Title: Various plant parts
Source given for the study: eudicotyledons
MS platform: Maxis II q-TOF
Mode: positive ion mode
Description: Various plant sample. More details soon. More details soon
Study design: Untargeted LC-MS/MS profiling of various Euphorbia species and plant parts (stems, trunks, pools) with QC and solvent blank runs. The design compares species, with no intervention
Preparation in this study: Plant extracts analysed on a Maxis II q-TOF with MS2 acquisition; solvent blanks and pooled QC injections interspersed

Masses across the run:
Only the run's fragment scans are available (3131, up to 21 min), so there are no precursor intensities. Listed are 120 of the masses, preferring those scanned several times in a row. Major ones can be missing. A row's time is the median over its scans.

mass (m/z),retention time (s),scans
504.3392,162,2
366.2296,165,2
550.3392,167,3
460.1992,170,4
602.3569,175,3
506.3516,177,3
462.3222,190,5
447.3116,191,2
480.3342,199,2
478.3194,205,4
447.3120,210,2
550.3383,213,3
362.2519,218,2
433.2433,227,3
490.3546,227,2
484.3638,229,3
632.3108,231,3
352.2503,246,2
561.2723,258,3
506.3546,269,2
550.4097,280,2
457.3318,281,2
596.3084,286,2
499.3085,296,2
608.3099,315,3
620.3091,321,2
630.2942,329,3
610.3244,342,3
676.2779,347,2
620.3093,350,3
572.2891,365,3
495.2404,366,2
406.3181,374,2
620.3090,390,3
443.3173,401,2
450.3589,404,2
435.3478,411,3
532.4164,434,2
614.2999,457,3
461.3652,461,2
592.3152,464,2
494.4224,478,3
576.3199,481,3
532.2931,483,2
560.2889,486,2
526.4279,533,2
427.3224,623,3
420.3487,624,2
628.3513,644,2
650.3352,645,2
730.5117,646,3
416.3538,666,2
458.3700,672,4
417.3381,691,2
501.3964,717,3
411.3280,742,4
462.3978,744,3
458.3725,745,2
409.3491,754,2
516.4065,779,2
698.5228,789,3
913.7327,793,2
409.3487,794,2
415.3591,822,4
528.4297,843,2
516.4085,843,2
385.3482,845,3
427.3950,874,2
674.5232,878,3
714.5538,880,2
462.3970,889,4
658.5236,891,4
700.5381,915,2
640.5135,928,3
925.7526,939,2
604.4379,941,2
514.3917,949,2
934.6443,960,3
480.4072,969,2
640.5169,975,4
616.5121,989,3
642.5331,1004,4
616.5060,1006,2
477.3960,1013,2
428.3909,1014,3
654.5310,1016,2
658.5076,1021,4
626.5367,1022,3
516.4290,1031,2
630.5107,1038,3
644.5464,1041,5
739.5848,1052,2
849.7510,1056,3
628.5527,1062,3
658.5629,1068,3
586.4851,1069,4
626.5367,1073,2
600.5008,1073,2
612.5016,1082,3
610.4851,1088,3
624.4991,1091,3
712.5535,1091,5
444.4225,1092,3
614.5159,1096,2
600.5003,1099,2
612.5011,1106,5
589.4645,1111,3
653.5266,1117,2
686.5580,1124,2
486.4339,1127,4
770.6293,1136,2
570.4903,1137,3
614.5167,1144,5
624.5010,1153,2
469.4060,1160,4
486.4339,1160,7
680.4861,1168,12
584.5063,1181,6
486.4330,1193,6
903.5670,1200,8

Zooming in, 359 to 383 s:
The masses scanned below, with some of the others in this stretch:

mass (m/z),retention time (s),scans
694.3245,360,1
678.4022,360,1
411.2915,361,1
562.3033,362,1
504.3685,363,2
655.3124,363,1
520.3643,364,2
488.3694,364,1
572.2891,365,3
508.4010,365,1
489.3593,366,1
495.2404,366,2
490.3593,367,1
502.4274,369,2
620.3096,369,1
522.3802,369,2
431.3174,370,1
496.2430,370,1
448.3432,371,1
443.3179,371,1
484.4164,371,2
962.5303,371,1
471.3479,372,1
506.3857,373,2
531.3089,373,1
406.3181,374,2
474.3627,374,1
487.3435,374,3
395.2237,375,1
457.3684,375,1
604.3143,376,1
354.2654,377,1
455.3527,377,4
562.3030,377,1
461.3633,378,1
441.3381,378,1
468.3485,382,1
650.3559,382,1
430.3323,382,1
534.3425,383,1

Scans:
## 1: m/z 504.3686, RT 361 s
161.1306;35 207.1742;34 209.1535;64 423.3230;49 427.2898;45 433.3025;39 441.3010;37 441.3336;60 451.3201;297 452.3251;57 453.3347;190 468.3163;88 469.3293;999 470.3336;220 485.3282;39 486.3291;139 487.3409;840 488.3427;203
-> C30H50NO5+; most likely C30H46O5 as [M+NH4]+. No structure assigned. This scan alone may not settle the call.
Fragment ions:
  209.1535 = C13H21O2+
  441.3336 = C29H45O3+ loss of CH5NO2
  451.3201 = C30H43O3+ loss of 2 H2O + NH3
  469.3293 = C30H45O4+ loss of H2O + NH3
  487.3409 = C30H47O5+ loss of NH3

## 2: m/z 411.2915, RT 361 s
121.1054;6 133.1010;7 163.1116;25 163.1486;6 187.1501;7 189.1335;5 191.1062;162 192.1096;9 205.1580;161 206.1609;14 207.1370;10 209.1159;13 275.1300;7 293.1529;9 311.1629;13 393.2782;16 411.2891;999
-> Tentative composition C27H39O3+.
Fragment ions:
  163.1116 = C11H15O+
  191.1062 = C12H15O2+
  205.1580 = C14H21O+
  207.1370 = C13H19O2+
  311.1629 = C20H23O3+
  393.2782 = C27H37O2+ loss of H2O
  411.2891 = C27H39O3+ precursor

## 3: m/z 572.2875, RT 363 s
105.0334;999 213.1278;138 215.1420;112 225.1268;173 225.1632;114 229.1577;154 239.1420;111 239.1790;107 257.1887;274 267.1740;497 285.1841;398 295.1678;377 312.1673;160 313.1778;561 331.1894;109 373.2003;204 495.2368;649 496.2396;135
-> C31H42NO9+; most likely C31H38O9 as [M+NH4]+. No structure assigned.
Fragment ions:
  105.0334 = C7H5O+
  213.1278 = C15H17O+
  215.1420 = C15H19O+
  225.1268 = C16H17O+
  225.1632 = C17H21+
  229.1577 = C16H21O+
  239.1420 = C17H19O+
  239.1790 = C18H23+
  257.1887 = C18H25O+
  267.1740 = C19H23O+
  285.1841 = C19H25O2+
  295.1678 = C20H23O2+
  331.1894 = C20H27O4+
  373.2003 = C22H29O5+
  495.2368 = C29H35O7+ loss of C2H7NO2

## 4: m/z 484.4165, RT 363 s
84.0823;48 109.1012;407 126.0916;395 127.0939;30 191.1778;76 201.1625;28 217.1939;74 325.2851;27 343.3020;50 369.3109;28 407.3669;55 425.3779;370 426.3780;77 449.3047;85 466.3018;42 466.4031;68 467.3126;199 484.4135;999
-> C32H54NO2+; most likely C32H53NO2 as [M+H]+. No structure assigned.
Fragment ions:
  109.1012 = C8H13+
  126.0916 = C7H12NO+
  201.1625 = C15H21+
  217.1939 = C16H25+
  407.3669 = C30H47+ loss of C2H7NO2
  425.3779 = C30H49O+ loss of C2H5NO
  466.4031 = C32H52NO+ loss of H2O
  484.4135 = C32H54NO2+ precursor

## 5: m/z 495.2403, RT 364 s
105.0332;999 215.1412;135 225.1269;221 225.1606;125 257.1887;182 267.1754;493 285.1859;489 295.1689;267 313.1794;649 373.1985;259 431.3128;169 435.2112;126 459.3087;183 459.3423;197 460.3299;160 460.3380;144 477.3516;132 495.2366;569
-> Composition C29H35O7+; not identified further.
Fragment ions:
  105.0332 = C7H5O+
  225.1269 = C16H17O+
  257.1887 = C18H25O+
  267.1754 = C19H23O+
  285.1859 = C19H25O2+
  295.1689 = C20H23O2+
  313.1794 = C20H25O3+
  495.2366 = C29H35O7+ precursor

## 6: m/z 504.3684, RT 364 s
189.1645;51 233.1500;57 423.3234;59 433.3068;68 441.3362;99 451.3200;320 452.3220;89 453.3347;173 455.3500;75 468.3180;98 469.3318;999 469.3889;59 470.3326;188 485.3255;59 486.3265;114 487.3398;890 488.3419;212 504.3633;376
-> C30H50NO5+; most likely C30H46O5 as [M+NH4]+. No structure assigned.
Fragment ions:
  423.3234 = C29H43O2+
  441.3362 = C29H45O3+ loss of CH5NO2
  451.3200 = C30H43O3+ loss of 2 H2O + NH3
  469.3318 = C30H45O4+ loss of H2O + NH3
  487.3398 = C30H47O5+ loss of NH3
  504.3633 = C30H50NO5+ precursor

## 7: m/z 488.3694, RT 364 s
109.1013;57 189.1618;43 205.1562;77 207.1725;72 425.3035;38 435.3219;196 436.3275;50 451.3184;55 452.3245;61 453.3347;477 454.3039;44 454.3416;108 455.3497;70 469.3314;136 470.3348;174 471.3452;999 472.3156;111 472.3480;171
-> Formula candidates: C25H50N3O6+ 0.51. If C25H50N3O6+: assigned ions: 471.3452 C25H47N2O6+, 453.3347 C25H45N2O5+, 435.3219 C25H43N2O4+, 109.1013 C8H13+.

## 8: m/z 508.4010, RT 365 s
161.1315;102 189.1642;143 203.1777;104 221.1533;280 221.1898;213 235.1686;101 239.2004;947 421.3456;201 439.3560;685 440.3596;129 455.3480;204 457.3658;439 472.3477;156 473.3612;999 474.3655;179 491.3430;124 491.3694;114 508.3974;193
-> C30H54NO5+; most likely C30H50O5 as [M+NH4]+. No structure assigned.
Fragment ions:
  221.1533 = C14H21O2+
  221.1898 = C15H25O+
  235.1686 = C15H23O2+
  239.2004 = C15H27O2+
  473.3612 = C30H49O4+ loss of H2O + NH3
  508.3974 = C30H54NO5+ precursor

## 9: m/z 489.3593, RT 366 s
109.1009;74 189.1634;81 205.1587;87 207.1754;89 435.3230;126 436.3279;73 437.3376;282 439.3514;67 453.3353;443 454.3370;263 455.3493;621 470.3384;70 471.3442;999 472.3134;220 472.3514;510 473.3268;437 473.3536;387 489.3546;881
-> Composition C30H49O5+; not identified further.

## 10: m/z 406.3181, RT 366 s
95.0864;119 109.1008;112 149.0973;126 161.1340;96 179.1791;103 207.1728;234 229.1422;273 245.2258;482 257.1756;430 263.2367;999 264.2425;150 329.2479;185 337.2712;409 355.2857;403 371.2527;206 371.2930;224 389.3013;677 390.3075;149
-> Composition C21H44NO6+; not identified further. This scan alone may not settle the call.

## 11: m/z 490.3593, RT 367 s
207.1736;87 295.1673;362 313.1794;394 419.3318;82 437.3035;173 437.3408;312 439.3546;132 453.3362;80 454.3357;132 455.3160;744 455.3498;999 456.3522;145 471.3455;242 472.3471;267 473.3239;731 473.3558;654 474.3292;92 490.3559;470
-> Losses from the precursor: H2O to 472.3471, 2 H2O to 454.3357.

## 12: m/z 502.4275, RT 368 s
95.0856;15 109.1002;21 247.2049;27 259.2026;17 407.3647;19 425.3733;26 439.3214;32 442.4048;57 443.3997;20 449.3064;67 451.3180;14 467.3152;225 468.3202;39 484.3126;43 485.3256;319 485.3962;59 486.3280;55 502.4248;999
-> Tentative composition C32H56NO3+. This ion alone may not settle the call.

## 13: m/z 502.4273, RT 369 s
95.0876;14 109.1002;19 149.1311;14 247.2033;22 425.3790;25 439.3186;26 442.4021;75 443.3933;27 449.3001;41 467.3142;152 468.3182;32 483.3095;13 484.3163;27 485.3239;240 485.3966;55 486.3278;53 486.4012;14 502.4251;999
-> Tentative composition C32H56NO3+. This ion alone may not settle the call.

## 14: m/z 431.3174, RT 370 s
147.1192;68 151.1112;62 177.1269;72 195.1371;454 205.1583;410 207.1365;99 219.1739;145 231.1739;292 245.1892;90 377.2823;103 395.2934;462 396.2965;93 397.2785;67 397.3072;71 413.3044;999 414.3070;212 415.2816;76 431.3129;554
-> Composition C27H43O4+; not identified further.
Fragment ions:
  151.1112 = C10H15O+
  177.1269 = C12H17O+
  195.1371 = C12H19O2+
  205.1583 = C14H21O+
  219.1739 = C15H23O+
  231.1739 = C16H23O+
  245.1892 = C17H25O+
  377.2823 = C27H37O+ loss of 3 H2O
  395.2934 = C27H39O2+ loss of 2 H2O
  413.3044 = C27H41O3+ loss of H2O
  431.3129 = C27H43O4+ precursor

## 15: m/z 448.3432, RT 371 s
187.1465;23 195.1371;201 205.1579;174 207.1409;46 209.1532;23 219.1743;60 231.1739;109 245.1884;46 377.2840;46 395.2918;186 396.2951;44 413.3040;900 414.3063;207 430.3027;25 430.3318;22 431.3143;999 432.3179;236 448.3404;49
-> Composition C27H46NO4+; not identified further.
Fragment ions:
  195.1371 = C12H19O2+
  205.1579 = C14H21O+
  219.1743 = C15H23O+
  231.1739 = C16H23O+
  377.2840 = C27H37O+
  413.3040 = C27H41O3+ loss of H2O + NH3
  431.3143 = C27H43O4+ loss of NH3
  448.3404 = C27H46NO4+ precursor

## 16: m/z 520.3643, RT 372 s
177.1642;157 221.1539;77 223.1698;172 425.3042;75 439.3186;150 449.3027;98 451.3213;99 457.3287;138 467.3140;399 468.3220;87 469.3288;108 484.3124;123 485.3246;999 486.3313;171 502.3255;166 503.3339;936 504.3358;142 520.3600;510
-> C30H50NO6+; most likely C30H46O6 as [M+NH4]+. No structure assigned.
Fragment ions:
  177.1642 = C13H21+
  221.1539 = C14H21O2+
  223.1698 = C14H23O2+
  425.3042 = C28H41O3+
  439.3186 = C29H43O3+
  449.3027 = C30H41O3+
  457.3287 = C29H45O4+ loss of CH5NO2
  467.3140 = C30H43O4+ loss of 2 H2O + NH3
  485.3246 = C30H45O5+ loss of H2O + NH3
  486.3313 = C30H46O5+•
  503.3339 = C30H47O6+ loss of NH3
  520.3600 = C30H50NO6+ precursor

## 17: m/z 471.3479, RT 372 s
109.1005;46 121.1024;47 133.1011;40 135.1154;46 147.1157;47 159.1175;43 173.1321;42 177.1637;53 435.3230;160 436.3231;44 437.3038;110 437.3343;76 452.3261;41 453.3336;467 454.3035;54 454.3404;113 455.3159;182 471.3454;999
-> Composition C30H47O4+; not identified further.
Fragment ions:
  109.1005 = C8H13+
  159.1175 = C12H15+
  173.1321 = C13H17+
  177.1637 = C13H21+
  437.3038 = C29H41O3+
  453.3336 = C30H45O3+ loss of H2O
  455.3159 = C29H43O4+ loss of CH4
  471.3454 = C30H47O4+ precursor

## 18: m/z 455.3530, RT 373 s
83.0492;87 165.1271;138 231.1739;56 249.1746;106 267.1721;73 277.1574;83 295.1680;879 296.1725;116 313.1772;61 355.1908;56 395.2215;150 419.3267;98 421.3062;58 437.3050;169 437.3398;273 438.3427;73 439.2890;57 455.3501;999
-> Tentative composition C30H47O3+. Much of the strong signal is not assigned to this ion.

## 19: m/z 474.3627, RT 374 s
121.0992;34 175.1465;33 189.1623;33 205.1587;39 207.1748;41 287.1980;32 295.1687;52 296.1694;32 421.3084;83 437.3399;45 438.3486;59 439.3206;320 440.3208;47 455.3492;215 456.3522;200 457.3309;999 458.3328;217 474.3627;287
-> Tentative composition C29H48NO4+.
Fragment ions:
  207.1748 = C14H23O+
  421.3084 = C29H41O2+ loss of 2 H2O + NH3
  439.3206 = C29H43O3+ loss of H2O + NH3
  457.3309 = C29H45O4+ loss of NH3
  474.3627 = C29H48NO4+ precursor

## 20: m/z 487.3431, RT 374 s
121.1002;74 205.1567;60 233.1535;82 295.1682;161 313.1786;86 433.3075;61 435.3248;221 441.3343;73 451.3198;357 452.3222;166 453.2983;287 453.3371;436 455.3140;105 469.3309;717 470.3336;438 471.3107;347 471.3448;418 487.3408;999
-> Composition C30H47O5+; not identified further.
Fragment ions:
  233.1535 = C15H21O2+
  313.1786 = C20H25O3+
  433.3075 = C30H41O2+ loss of 3 H2O
  441.3343 = C29H45O3+ loss of CH2O2
  451.3198 = C30H43O3+ loss of 2 H2O
  453.2983 = C29H41O4+
  455.3140 = C29H43O4+ loss of CH4O
  469.3309 = C30H45O4+ loss of H2O
  471.3107 = C29H43O5+ loss of CH4
  487.3408 = C30H47O5+ precursor

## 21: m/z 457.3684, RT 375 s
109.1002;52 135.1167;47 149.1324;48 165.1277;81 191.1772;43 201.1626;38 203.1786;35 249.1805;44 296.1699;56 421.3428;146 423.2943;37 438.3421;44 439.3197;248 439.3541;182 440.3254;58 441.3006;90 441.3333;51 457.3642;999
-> Losses from the precursor: H2O to 439.3541. Fragments with one fitting formula: 165.1277 C11H17O+.

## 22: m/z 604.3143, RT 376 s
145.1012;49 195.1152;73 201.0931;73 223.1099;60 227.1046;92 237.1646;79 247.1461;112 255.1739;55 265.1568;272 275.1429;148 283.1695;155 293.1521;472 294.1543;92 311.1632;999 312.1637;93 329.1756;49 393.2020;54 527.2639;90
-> C32H46NO10+; most likely C32H42O10 as [M+NH4]+. No structure assigned. Class: Prenol lipids.
Fragment ions:
  145.1012 = C11H13+
  237.1646 = C18H21+
  255.1739 = C18H23O+
  275.1429 = C20H19O+
  283.1695 = C19H23O2+
  293.1521 = C20H21O2+
  311.1632 = C20H23O3+
  329.1756 = C20H25O4+
  527.2639 = C30H39O8+ loss of C2H7NO2

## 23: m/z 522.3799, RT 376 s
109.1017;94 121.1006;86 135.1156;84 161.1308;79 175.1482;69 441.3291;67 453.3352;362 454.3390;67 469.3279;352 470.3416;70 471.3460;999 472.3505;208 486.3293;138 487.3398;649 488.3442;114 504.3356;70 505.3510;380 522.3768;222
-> C30H52NO6+; most likely C30H48O6 as [M+NH4]+. No structure assigned.

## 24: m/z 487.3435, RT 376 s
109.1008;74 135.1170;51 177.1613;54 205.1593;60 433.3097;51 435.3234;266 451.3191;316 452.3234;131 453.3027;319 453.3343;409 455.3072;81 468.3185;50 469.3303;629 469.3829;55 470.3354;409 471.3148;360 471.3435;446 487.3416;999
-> Tentative composition C30H47O5+. This scan alone may not settle the call.

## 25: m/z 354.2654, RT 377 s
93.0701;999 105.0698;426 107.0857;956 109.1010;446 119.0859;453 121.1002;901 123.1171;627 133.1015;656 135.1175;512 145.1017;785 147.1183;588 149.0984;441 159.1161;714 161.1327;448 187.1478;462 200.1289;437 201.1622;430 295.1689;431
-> Formula candidates: C20H36NO4+ 0.82. If C20H36NO4+: peaks explained: 200.1289 C10H18NO3+, 187.1478 C14H19+, 159.1161 C12H15+, 145.1017 C11H13+, 119.0859 C9H11+, 109.1010 C8H13+, 107.0857 C8H11+, 105.0698 C8H9+, 93.0701 C7H9+. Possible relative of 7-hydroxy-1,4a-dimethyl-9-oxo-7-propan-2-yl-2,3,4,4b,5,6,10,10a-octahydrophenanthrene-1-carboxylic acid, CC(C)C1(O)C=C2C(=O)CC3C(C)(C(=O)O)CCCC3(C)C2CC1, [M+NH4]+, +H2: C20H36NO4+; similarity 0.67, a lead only.

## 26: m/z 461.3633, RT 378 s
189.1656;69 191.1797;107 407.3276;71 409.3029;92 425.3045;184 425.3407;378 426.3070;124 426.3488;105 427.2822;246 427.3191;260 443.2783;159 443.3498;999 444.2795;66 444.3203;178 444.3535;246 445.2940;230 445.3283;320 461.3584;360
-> C29H49O4+; most likely C29H48O4 as [M+H]+. No structure assigned.
Fragment ions:
  425.3407 = C29H45O2+ loss of 2 H2O
  426.3488 = C29H46O2+•
  427.3191 = C28H43O3+
  443.3498 = C29H47O3+ loss of H2O
  461.3584 = C29H49O4+ precursor

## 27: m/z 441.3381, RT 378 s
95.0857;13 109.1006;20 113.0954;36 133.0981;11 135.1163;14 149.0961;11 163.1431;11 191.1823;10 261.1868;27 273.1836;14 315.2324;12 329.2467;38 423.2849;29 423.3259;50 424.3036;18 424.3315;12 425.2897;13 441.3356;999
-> Composition C29H45O3+; not identified further.
Fragment ions:
  95.0857 = C7H11+
  109.1006 = C8H13+
  113.0954 = C7H13O+
  149.0961 = C10H13O+
  273.1836 = C18H25O2+
  315.2324 = C21H31O2+
  329.2467 = C22H33O2+
  423.3259 = C29H43O2+ loss of H2O
  441.3356 = C29H45O3+ precursor

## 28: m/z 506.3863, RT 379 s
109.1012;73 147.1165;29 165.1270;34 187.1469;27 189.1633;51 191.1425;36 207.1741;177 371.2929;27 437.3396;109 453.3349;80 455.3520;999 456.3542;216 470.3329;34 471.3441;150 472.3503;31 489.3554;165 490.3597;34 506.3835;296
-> C30H52NO5+; most likely C30H48O5 as [M+NH4]+. No structure assigned.

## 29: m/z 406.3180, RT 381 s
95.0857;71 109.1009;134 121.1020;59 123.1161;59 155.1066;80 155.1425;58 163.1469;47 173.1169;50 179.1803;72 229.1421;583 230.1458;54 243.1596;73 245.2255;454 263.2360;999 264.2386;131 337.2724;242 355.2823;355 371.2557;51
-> C21H44NO6+; most likely C21H40O6 as [M+NH4]+. No structure assigned.
Fragment ions:
  95.0857 = C7H11+
  109.1009 = C8H13+
  155.1066 = C9H15O2+
  155.1425 = C10H19O+
  173.1169 = C9H17O3+
  179.1803 = C13H23+
  245.2255 = C18H29+
  263.2360 = C18H31O+

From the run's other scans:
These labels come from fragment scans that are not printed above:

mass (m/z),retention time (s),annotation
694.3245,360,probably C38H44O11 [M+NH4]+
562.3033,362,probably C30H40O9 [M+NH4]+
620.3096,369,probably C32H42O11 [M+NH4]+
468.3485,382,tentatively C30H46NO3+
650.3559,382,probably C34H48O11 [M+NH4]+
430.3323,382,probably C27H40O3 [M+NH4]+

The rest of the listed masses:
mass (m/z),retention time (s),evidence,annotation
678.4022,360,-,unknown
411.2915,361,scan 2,tentatively C27H39O3+
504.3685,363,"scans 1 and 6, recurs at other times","probably C30H46O5 [M+NH4]+ (perhaps background, or a peak's tail)"
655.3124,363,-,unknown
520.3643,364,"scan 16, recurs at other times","probably C30H46O6 [M+NH4]+ (perhaps background, or a peak's tail)"
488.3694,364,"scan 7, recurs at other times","unknown (perhaps background, or a peak's tail)"
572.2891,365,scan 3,probably C31H38O9 [M+NH4]+
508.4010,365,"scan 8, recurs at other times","probably C30H50O5 [M+NH4]+ (perhaps background, or a peak's tail)"
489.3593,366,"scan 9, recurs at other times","probably C30H49O5+ (perhaps background, or a peak's tail)"
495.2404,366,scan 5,C29H35O7+
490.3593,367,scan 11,unknown
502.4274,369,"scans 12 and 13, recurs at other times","tentatively C32H56NO3+ (perhaps background, or a peak's tail)"
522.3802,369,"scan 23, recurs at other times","probably C30H48O6 [M+NH4]+ (perhaps background, or a peak's tail)"
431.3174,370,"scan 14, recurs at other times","C27H43O4+ (perhaps background, or a peak's tail)"
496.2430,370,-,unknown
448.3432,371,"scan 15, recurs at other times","C27H46NO4+ (perhaps background, or a peak's tail)"
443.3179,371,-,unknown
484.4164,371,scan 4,probably C32H53NO2 [M+H]+
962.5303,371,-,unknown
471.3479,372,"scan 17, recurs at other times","C30H47O4+ (perhaps background, or a peak's tail)"
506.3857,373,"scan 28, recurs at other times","probably C30H48O5 [M+NH4]+ (perhaps background, or a peak's tail)"
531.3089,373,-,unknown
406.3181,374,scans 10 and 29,probably C21H40O6 [M+NH4]+
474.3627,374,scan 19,tentatively C29H48NO4+
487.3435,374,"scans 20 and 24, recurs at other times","C30H47O5+ (perhaps background, or a peak's tail)"
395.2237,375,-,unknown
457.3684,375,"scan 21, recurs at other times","unknown (perhaps background, or a peak's tail)"
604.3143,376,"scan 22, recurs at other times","probably C32H42O10 [M+NH4]+ (perhaps background, or a peak's tail)"
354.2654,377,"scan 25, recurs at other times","unknown (perhaps background, or a peak's tail)"
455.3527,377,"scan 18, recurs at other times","tentatively C30H47O3+ (the spectrum may be mixed) (perhaps background, or a peak's tail)"
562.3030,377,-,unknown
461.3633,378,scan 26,probably C29H48O4 [M+H]+
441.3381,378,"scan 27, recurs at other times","C29H45O3+ (perhaps background, or a peak's tail)"
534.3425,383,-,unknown